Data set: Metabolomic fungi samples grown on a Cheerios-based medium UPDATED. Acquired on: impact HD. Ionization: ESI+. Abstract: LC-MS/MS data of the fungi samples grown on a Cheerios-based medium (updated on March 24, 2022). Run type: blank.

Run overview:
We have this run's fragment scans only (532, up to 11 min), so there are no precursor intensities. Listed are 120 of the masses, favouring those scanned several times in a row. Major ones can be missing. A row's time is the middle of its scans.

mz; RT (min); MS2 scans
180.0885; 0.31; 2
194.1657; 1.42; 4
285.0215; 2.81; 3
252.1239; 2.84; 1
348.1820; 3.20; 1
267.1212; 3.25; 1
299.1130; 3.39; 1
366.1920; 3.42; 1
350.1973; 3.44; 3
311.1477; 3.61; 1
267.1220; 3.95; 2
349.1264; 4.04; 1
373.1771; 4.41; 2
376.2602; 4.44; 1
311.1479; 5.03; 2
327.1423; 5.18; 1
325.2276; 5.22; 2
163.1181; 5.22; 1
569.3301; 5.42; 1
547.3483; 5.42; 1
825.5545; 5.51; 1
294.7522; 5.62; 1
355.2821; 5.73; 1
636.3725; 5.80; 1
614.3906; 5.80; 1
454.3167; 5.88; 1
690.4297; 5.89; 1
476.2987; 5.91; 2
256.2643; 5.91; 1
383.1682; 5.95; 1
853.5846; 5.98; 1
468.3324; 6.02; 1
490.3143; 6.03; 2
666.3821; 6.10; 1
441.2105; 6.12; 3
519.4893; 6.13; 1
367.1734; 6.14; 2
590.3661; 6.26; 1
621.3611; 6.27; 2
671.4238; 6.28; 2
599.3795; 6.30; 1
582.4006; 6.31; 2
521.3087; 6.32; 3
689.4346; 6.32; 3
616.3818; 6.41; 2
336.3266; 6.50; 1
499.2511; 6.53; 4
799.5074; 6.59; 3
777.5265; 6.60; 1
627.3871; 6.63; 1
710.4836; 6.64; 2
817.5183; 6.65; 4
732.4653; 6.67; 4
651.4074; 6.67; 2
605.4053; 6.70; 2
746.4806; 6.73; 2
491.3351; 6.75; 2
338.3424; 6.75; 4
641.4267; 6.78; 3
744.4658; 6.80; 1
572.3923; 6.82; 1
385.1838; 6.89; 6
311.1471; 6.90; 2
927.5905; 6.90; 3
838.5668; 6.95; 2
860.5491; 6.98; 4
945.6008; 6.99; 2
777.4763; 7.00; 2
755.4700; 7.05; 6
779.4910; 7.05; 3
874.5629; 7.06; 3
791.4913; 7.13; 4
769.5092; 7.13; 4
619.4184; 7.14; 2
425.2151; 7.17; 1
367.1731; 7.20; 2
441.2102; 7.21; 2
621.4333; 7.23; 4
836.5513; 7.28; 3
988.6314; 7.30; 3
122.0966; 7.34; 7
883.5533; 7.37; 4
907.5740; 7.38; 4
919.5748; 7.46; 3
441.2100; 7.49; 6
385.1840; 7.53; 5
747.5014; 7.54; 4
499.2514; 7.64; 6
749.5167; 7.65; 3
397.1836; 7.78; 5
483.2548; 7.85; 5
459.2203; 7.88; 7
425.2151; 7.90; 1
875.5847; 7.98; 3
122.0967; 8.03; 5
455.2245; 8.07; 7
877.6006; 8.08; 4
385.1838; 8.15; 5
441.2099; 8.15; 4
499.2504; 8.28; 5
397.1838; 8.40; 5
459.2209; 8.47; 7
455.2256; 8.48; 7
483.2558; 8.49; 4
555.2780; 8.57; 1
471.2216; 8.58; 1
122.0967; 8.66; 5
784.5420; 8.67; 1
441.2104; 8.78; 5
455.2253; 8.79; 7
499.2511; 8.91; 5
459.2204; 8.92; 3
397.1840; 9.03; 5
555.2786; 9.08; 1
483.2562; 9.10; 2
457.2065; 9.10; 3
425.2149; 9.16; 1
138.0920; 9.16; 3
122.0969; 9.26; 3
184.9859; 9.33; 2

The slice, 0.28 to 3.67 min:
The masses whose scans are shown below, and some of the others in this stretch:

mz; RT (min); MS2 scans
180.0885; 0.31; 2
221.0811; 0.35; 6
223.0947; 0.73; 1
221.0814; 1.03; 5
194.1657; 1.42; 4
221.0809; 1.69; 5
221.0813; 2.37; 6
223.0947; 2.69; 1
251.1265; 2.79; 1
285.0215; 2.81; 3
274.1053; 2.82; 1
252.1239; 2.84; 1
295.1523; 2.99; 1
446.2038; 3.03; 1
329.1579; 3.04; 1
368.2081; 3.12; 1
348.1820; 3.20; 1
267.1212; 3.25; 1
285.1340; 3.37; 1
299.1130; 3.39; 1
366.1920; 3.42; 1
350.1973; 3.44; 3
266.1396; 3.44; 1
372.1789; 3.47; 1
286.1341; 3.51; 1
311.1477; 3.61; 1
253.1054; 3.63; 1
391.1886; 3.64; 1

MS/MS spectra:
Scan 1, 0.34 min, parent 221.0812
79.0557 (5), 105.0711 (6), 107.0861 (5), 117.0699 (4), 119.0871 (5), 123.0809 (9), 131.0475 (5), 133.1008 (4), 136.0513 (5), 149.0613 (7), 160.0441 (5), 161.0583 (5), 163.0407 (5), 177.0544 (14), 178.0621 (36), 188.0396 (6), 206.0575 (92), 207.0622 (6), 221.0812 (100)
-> Composition C12H13O4+; not identified further. Estimated probability 1.00.
Fragment ions: 221.0812 = precursor; 206.0575 = C11H10O4+•; 178.0621 = C10H10O3+•; 177.0544 = C10H9O3+ (C2H4O lost); 161.0583 = C10H9O2+ (C2H4O2 lost); 133.1008 = C10H13+ (C2O4 lost); 117.0699 = C9H9+; 107.0861 = C8H11+

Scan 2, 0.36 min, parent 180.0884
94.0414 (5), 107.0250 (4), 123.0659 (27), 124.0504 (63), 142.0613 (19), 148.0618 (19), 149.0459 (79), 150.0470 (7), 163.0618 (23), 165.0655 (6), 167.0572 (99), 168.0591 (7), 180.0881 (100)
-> C7H10N5O+; most likely C7H9N5O as [M+H]+. No structure assigned. Estimated probability 0.99.
Fragment ions: 180.0881 = precursor; 163.0618 = C7H7N4O+ (NH3 lost); 149.0459 = C6H5N4O+ (CH5N lost); 148.0618 = C6H6N5+ (CH4O lost); 124.0504 = C5H6N3O+ (C2H4N2 lost)
Chance of each structure for C7H9N5O [M+H]+: 2-imino-1,3-dimethyl-7H-purin-6-one, Cn1c(=O)c2[nH]cnc2n(C)c1=N, p=0.10; 1-methyl-2-(methylamino)-7H-purin-6-one, CNc1nc2nc[nH]c2c(=O)n1C, p=0.03; something else, p=0.87

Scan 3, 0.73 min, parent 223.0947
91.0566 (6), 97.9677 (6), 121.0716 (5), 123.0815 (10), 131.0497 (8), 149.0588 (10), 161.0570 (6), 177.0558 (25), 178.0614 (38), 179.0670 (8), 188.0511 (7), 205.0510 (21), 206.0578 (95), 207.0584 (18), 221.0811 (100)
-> Best ion formula, uncertain: C12H15O4+. The call may need more than this one scan.

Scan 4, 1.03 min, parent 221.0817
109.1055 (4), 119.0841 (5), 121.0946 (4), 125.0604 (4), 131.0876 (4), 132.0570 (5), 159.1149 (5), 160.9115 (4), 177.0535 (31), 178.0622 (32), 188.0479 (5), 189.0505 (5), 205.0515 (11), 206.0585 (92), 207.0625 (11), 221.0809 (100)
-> C12H12O4, [M+H]+: Eugenitin or an isomer (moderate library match). COc1cc2oc(C)cc(=O)c2c(O)c1C.
Fragment ions: 221.0809 = precursor; 206.0585 = C11H10O4+•; 178.0622 = C10H10O3+•; 177.0535 = C10H9O3+ (C2H4O lost)

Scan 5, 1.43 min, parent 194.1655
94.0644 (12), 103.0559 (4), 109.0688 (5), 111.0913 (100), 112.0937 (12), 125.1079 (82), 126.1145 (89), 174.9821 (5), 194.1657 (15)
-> Composition C11H20N3+; not identified further. Estimated probability 0.99.
Fragment ions: 194.1657 = precursor; 125.1079 = C7H13N2+ (C4H7N lost); 111.0913 = C6H11N2+ (C5H9N lost); 94.0644 = C6H8N+

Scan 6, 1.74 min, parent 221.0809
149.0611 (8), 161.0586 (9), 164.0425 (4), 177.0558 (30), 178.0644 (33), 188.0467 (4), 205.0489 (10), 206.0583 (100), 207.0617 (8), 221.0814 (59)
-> C12H13O4+; most likely C12H12O4 as [M+H]+. No structure assigned. Estimated probability 0.86. Class: Benzopyrans. A better scan would help confirm this.
Fragment ions: 221.0814 = precursor; 206.0583 = C11H10O4+•; 205.0489 = C11H9O4+ (CH4 lost); 161.0586 = C10H9O2+ (C2H4O2 lost)
Chance of each structure for C12H12O4 [M+H]+: Eugenitin, COc1cc2oc(C)cc(=O)c2c(O)c1C, p=0.28; 7-hydroxy-5-methoxy-2,3-dimethylchromone, COc1cc(O)cc2oc(C)c(C)c(=O)c12, p=0.05; Isoeugenitin, COc1cc(O)c2c(=O)cc(C)oc2c1C, p=0.04; COc1cc(OC)c2c(=O)cc(C)oc2c1, p=0.03; something else, p=0.60

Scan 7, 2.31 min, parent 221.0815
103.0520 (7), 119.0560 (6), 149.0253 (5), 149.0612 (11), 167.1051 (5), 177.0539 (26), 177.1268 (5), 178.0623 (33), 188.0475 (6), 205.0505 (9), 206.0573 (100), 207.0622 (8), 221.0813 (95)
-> [M+H]+ of C12H12O4. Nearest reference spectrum Eugenitin, COc1cc2oc(C)cc(=O)c2c(O)c1C; the fit is partial, so an isomer is as likely.
Fragment ions: 221.0813 = precursor; 206.0573 = C11H10O4+•; 205.0505 = C11H9O4+ (CH4 lost); 178.0623 = C10H10O3+•; 177.0539 = C10H9O3+ (C2H4O lost)

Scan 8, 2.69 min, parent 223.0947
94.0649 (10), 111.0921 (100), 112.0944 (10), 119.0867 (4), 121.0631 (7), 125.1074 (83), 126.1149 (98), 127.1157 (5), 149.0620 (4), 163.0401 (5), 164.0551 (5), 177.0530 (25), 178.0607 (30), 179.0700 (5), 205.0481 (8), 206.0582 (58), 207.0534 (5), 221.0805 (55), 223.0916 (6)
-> Precursor loses C2H6O to 177.0530. Fragments with one fitting formula: 111.0921 C6H11N2+, 94.0649 C6H8N+. No confident formula. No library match.

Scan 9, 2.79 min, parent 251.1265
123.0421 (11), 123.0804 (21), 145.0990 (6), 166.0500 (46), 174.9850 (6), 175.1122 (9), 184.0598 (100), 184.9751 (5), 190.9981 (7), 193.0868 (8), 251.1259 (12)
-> Best ion formula, uncertain: C14H19O4+. The call may need more than this one scan. Some main peaks are unassigned, so the spectrum may be mixed.

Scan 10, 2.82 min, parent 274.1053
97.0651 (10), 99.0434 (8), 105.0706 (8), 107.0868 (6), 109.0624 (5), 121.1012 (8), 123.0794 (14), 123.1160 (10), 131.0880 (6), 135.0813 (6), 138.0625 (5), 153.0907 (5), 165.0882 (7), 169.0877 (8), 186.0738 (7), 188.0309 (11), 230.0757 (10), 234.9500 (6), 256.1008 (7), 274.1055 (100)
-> C13H17NNaO4+; most likely C13H17NO4 as [M+Na]+. No structure assigned. Estimated probability 0.80.
Fragment ions: 274.1055 = precursor; 188.0309 = C8H7NNaO3+ (C5H10O lost); 186.0738 = C6H13NNaO4+ (C7H4 lost); 169.0877 = C12H11N+•; 165.0882 = C8H14NaO2+; 153.0907 = C9H13O2+; 135.0813 = C9H11O+; 123.1160 = C9H15+; 121.1012 = C9H13+; 109.0624 = C5H10NaO+; 105.0706 = C8H9+; 99.0434 = C5H7O2+; 97.0651 = C6H9O+
Chance of each structure for C13H17NO4 [M+Na]+: methyl (2S)-2-acetamido-3-(4-methoxyphenyl)propanoate, COC(=O)C(Cc1ccc(OC)cc1)NC(C)=O, p=0.24; methyl 4-(4-ethoxyanilino)-4-oxobutanoate, CCOc1ccc(NC(=O)CCC(=O)OC)cc1, p=0.10; 4-oxo-4-(4-propan-2-yloxyanilino)butanoic acid, CC(C)Oc1ccc(NC(=O)CCC(=O)O)cc1, p=0.08; something else, p=0.58

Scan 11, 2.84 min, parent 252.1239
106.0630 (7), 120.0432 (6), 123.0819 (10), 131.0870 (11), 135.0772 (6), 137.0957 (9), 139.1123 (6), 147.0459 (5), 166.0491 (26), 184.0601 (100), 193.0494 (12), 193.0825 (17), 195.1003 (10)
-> Comes out with scan 10, and together they fit one molecule, C13H17NO4, as [M+Na]+ there and [M+H]+ here. The ion is then C13H18NO4+.
Fragment ions: 193.0494 = C10H9O4+ (C3H9N lost); 184.0601 = C8H10NO4+ (C5H8 lost); 166.0491 = C8H8NO3+ (C5H10O lost); 139.1123 = C9H15O+; 137.0957 = C9H13O+; 120.0432 = C7H6NO+

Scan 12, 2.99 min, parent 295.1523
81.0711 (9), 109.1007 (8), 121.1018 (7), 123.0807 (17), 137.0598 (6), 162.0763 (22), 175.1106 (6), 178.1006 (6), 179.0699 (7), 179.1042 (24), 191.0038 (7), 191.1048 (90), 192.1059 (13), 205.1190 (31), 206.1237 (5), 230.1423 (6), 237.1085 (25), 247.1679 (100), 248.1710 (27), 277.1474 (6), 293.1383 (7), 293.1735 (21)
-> Fragments with one fitting formula: 121.1018 C9H13+, 109.1007 C8H13+. No confident formula. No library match.

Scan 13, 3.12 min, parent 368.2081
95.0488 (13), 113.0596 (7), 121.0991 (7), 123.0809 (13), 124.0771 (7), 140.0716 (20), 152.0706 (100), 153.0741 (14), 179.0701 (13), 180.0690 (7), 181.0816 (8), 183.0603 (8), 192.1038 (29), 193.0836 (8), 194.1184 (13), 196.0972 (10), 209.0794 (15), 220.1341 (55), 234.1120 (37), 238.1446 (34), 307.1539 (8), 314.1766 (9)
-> Best ion formula, uncertain: C19H30NO6+. Estimated probability 0.57.
Fragment ions: 314.1766 = C19H24NO3+ (3 H2O lost); 307.1539 = C17H23O5+ (C2H7NO lost); 238.1446 = C13H20NO3+; 234.1120 = C13H16NO3+; 220.1341 = C13H18NO2+; 196.0972 = C10H14NO3+; 194.1184 = C11H16NO2+; 179.0701 = C10H11O3+; 152.0706 = C8H10NO2+; 113.0596 = C6H9O2+; 95.0488 = C6H7O+

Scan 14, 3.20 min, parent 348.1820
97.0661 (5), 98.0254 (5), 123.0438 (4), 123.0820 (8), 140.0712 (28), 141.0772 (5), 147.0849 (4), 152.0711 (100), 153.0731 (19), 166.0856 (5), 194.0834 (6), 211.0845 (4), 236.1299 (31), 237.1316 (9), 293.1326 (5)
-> Fragments with one fitting formula: 152.0711 C8H10NO2+, 140.0712 C7H10NO2+. No confident formula. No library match.

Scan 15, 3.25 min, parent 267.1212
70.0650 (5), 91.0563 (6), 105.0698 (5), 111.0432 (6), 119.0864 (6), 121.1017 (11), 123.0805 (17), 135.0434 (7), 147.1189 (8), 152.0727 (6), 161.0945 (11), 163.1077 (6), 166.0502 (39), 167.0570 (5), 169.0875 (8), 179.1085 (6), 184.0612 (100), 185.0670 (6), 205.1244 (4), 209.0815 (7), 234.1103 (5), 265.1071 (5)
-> Best ion formula, uncertain: C14H19O5+. A better scan would help confirm this. Some main peaks are unassigned, so the spectrum may be mixed.

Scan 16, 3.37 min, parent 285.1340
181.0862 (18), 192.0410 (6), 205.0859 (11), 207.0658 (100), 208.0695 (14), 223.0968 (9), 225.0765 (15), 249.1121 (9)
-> C14H21O6+; most likely C14H20O6 as [M+H]+. No structure assigned. Estimated probability 0.99.
Fragment ions: 249.1121 = C14H17O4+ (2 H2O lost); 225.0765 = C11H13O5+ (C3H8O lost); 223.0968 = C12H15O4+ (C2H6O2 lost); 207.0658 = C11H11O4+; 205.0859 = C12H13O3+
Chance of each structure for C14H20O6 [M+H]+: COc1cc(OC)c(C(=O)CC(C)O)c(O)c1CCO (in silico), p=0.13; something else, p=0.87

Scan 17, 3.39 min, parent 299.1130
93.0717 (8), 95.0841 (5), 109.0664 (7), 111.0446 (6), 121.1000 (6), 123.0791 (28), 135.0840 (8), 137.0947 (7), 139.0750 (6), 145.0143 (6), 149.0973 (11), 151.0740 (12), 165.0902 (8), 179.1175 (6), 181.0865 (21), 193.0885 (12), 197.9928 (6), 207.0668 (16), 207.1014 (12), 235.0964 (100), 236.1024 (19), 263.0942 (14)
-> Best ion formula, uncertain: C14H19O7+. Estimated probability 0.51.
Fragment ions: 235.0964 = C13H15O4+ (CH2O2 + H2O lost); 207.1014 = C12H15O3+ (C2H4O4 lost); 165.0902 = C10H13O2+; 151.0740 = C9H11O2+; 139.0750 = C8H11O2+; 137.0947 = C9H13O+; 121.1000 = C9H13+; 111.0446 = C6H7O2+; 95.0841 = C7H11+

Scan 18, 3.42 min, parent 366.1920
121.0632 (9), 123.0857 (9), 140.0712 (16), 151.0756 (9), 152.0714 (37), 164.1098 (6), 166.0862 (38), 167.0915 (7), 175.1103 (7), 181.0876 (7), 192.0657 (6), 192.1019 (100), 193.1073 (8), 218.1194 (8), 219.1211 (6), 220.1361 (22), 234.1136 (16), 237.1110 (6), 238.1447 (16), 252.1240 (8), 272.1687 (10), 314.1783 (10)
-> Best ion formula, uncertain: C19H28NO6+. Estimated probability 0.58.
Fragment ions: 252.1240 = C13H18NO4+; 238.1447 = C13H20NO3+; 234.1136 = C13H16NO3+; 219.1211 = C10H19O5+; 192.1019 = C11H14NO2+; 192.0657 = C10H10NO3+; 175.1103 = C12H15O+; 166.0862 = C9H12NO2+; 152.0714 = C8H10NO2+; 151.0756 = C9H11O2+; 140.0712 = C7H10NO2+
Chance of each structure for C19H27NO6 [M+H]+: CCOc1cc2c(cc1OCC)C(C(=O)O)N(C(=O)OC(C)(C)C)CC2, p=0.38; something else, p=0.62

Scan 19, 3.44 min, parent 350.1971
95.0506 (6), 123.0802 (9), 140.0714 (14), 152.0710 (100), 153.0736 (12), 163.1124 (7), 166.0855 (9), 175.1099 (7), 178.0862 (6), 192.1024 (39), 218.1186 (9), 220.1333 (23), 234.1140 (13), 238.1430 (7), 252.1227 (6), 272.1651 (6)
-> C19H28NO5+; most likely C19H27NO5 as [M+H]+. No structure assigned. Estimated probability 0.71.
Fragment ions: 272.1651 = C17H22NO2+ (C2H6O3 lost); 252.1227 = C13H18NO4+ (C6H10O lost); 238.1430 = C13H20NO3+; 220.1333 = C13H18NO2+; 218.1186 = C13H16NO2+; 192.1024 = C11H14NO2+; 178.0862 = C10H12NO2+; 166.0855 = C9H12NO2+; 163.1124 = C11H15O+; 152.0710 = C8H10NO2+; 140.0714 = C7H10NO2+
Chance of each structure for C19H27NO5 [M+H]+: Cladosporiumin A, CC(C)=C1NC(=O)C(CC=CCC(C)O)(C2CC(=O)OC(C)C2)C1=O, p=0.43; something else, p=0.57

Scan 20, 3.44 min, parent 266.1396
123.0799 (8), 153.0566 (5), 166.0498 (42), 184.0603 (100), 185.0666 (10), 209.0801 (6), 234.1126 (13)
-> Precursor loses CH4O to 234.1126. Ranked ion formulas (unconfirmed): C14H20NO4+, score 0.75. Assuming C14H20NO4+: fragment formulas: 234.1126 C13H16NO3+, 184.0603 C8H10NO4+, 166.0498 C8H8NO3+. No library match.

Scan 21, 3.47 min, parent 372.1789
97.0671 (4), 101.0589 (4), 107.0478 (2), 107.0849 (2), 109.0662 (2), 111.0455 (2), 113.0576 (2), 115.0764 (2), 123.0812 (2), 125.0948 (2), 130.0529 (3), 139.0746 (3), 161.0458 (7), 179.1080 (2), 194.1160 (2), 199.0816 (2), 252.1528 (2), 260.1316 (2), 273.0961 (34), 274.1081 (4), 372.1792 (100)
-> Elutes with scan 19, and the two masses fit one molecule, C19H27NO5, as [M+H]+ there and [M+Na]+ here. From this scan alone: Fragments with one fitting formula: 107.0849 C8H11+. No confident formula. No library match.

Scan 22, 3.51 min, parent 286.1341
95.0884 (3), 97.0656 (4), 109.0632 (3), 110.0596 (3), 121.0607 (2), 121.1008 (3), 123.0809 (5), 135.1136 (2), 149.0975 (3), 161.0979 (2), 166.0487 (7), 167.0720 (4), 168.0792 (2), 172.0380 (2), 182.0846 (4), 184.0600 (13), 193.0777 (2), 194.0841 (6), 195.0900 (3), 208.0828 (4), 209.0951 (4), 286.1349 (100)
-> Fragments with one fitting formula: 121.1008 C9H13+, 97.0656 C6H9O+. No confident formula. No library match.

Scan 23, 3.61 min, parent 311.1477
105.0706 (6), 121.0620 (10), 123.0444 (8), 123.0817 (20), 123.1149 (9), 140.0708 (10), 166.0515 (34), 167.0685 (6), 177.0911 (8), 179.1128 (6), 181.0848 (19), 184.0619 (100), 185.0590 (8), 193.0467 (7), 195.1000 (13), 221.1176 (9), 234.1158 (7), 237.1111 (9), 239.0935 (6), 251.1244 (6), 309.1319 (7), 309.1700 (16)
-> Best ion formula, uncertain: C16H23O6+. A better scan would help confirm this. Some main peaks are unassigned, so the spectrum may be mixed.

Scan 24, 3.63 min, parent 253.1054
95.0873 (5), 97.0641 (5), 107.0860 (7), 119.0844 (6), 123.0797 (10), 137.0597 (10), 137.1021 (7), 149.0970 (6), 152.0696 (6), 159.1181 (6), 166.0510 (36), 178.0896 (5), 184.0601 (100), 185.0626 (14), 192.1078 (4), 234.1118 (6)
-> Best ion formula, uncertain: C13H17O5+. A better scan would help confirm this. Some main peaks are unassigned, so the spectrum may be mixed.

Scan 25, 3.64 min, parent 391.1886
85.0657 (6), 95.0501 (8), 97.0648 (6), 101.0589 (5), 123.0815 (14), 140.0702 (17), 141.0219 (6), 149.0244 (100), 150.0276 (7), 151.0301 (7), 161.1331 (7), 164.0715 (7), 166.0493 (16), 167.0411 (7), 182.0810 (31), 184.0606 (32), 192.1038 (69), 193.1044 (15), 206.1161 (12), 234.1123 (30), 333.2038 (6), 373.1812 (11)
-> Fragments with one fitting formula: 161.1331 C12H17+, 95.0501 C6H7O+, 85.0657 C5H9O+. No confident formula. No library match.

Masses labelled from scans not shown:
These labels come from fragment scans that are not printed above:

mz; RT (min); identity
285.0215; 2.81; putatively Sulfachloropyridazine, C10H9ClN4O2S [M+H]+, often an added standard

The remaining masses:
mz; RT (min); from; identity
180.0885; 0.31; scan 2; probably C7H9N5O [M+H]+
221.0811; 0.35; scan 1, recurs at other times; C12H13O4+ (perhaps background, or a peak's tail)
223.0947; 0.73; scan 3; tentatively C12H15O4+
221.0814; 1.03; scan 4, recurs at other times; tentatively Eugenitin or an isomer, C12H12O4 [M+H]+ (perhaps background, or a peak's tail)
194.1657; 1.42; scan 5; C11H20N3+
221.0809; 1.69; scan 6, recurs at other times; probably C12H12O4 [M+H]+ (perhaps background, or a peak's tail)
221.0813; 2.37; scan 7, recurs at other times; tentatively Eugenitin or an isomer, C12H12O4 [M+H]+ (perhaps background, or a peak's tail)
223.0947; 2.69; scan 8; no label
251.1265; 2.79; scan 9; tentatively C14H19O4+ (the spectrum may be mixed)
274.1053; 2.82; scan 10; probably C13H17NO4 [M+Na]+
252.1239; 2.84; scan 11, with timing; probably [M+H]+ of the molecule that gives 274.1053 (C13H17NO4)
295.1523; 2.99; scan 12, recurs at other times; no label (perhaps background, or a peak's tail)
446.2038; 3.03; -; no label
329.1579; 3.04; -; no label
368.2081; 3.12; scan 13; tentatively C19H30NO6+
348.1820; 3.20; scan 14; no label
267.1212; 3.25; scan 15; tentatively C14H19O5+ (the spectrum may be mixed)
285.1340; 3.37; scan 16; probably C14H20O6 [M+H]+
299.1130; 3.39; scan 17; tentatively C14H19O7+
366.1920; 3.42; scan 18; tentatively C19H28NO6+
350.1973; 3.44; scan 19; probably C19H27NO5 [M+H]+
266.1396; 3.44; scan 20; no label
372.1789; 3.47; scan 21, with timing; probably [M+Na]+ of the molecule that gives 350.1973 (C19H27NO5)
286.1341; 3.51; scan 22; no label
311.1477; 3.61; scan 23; tentatively C16H23O6+ (the spectrum may be mixed)
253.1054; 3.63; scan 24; tentatively C13H17O5+ (the spectrum may be mixed)
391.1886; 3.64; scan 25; no label

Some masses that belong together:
- At 2.82 min, 2 masses probably come from one molecule, C13H17NO4: 274.1053 [M+Na]+ and 252.1239 [M+H]+.
- At 3.44 min, 2 masses probably come from one molecule, C19H27NO5: 350.1973 [M+H]+ and 372.1789 [M+Na]+.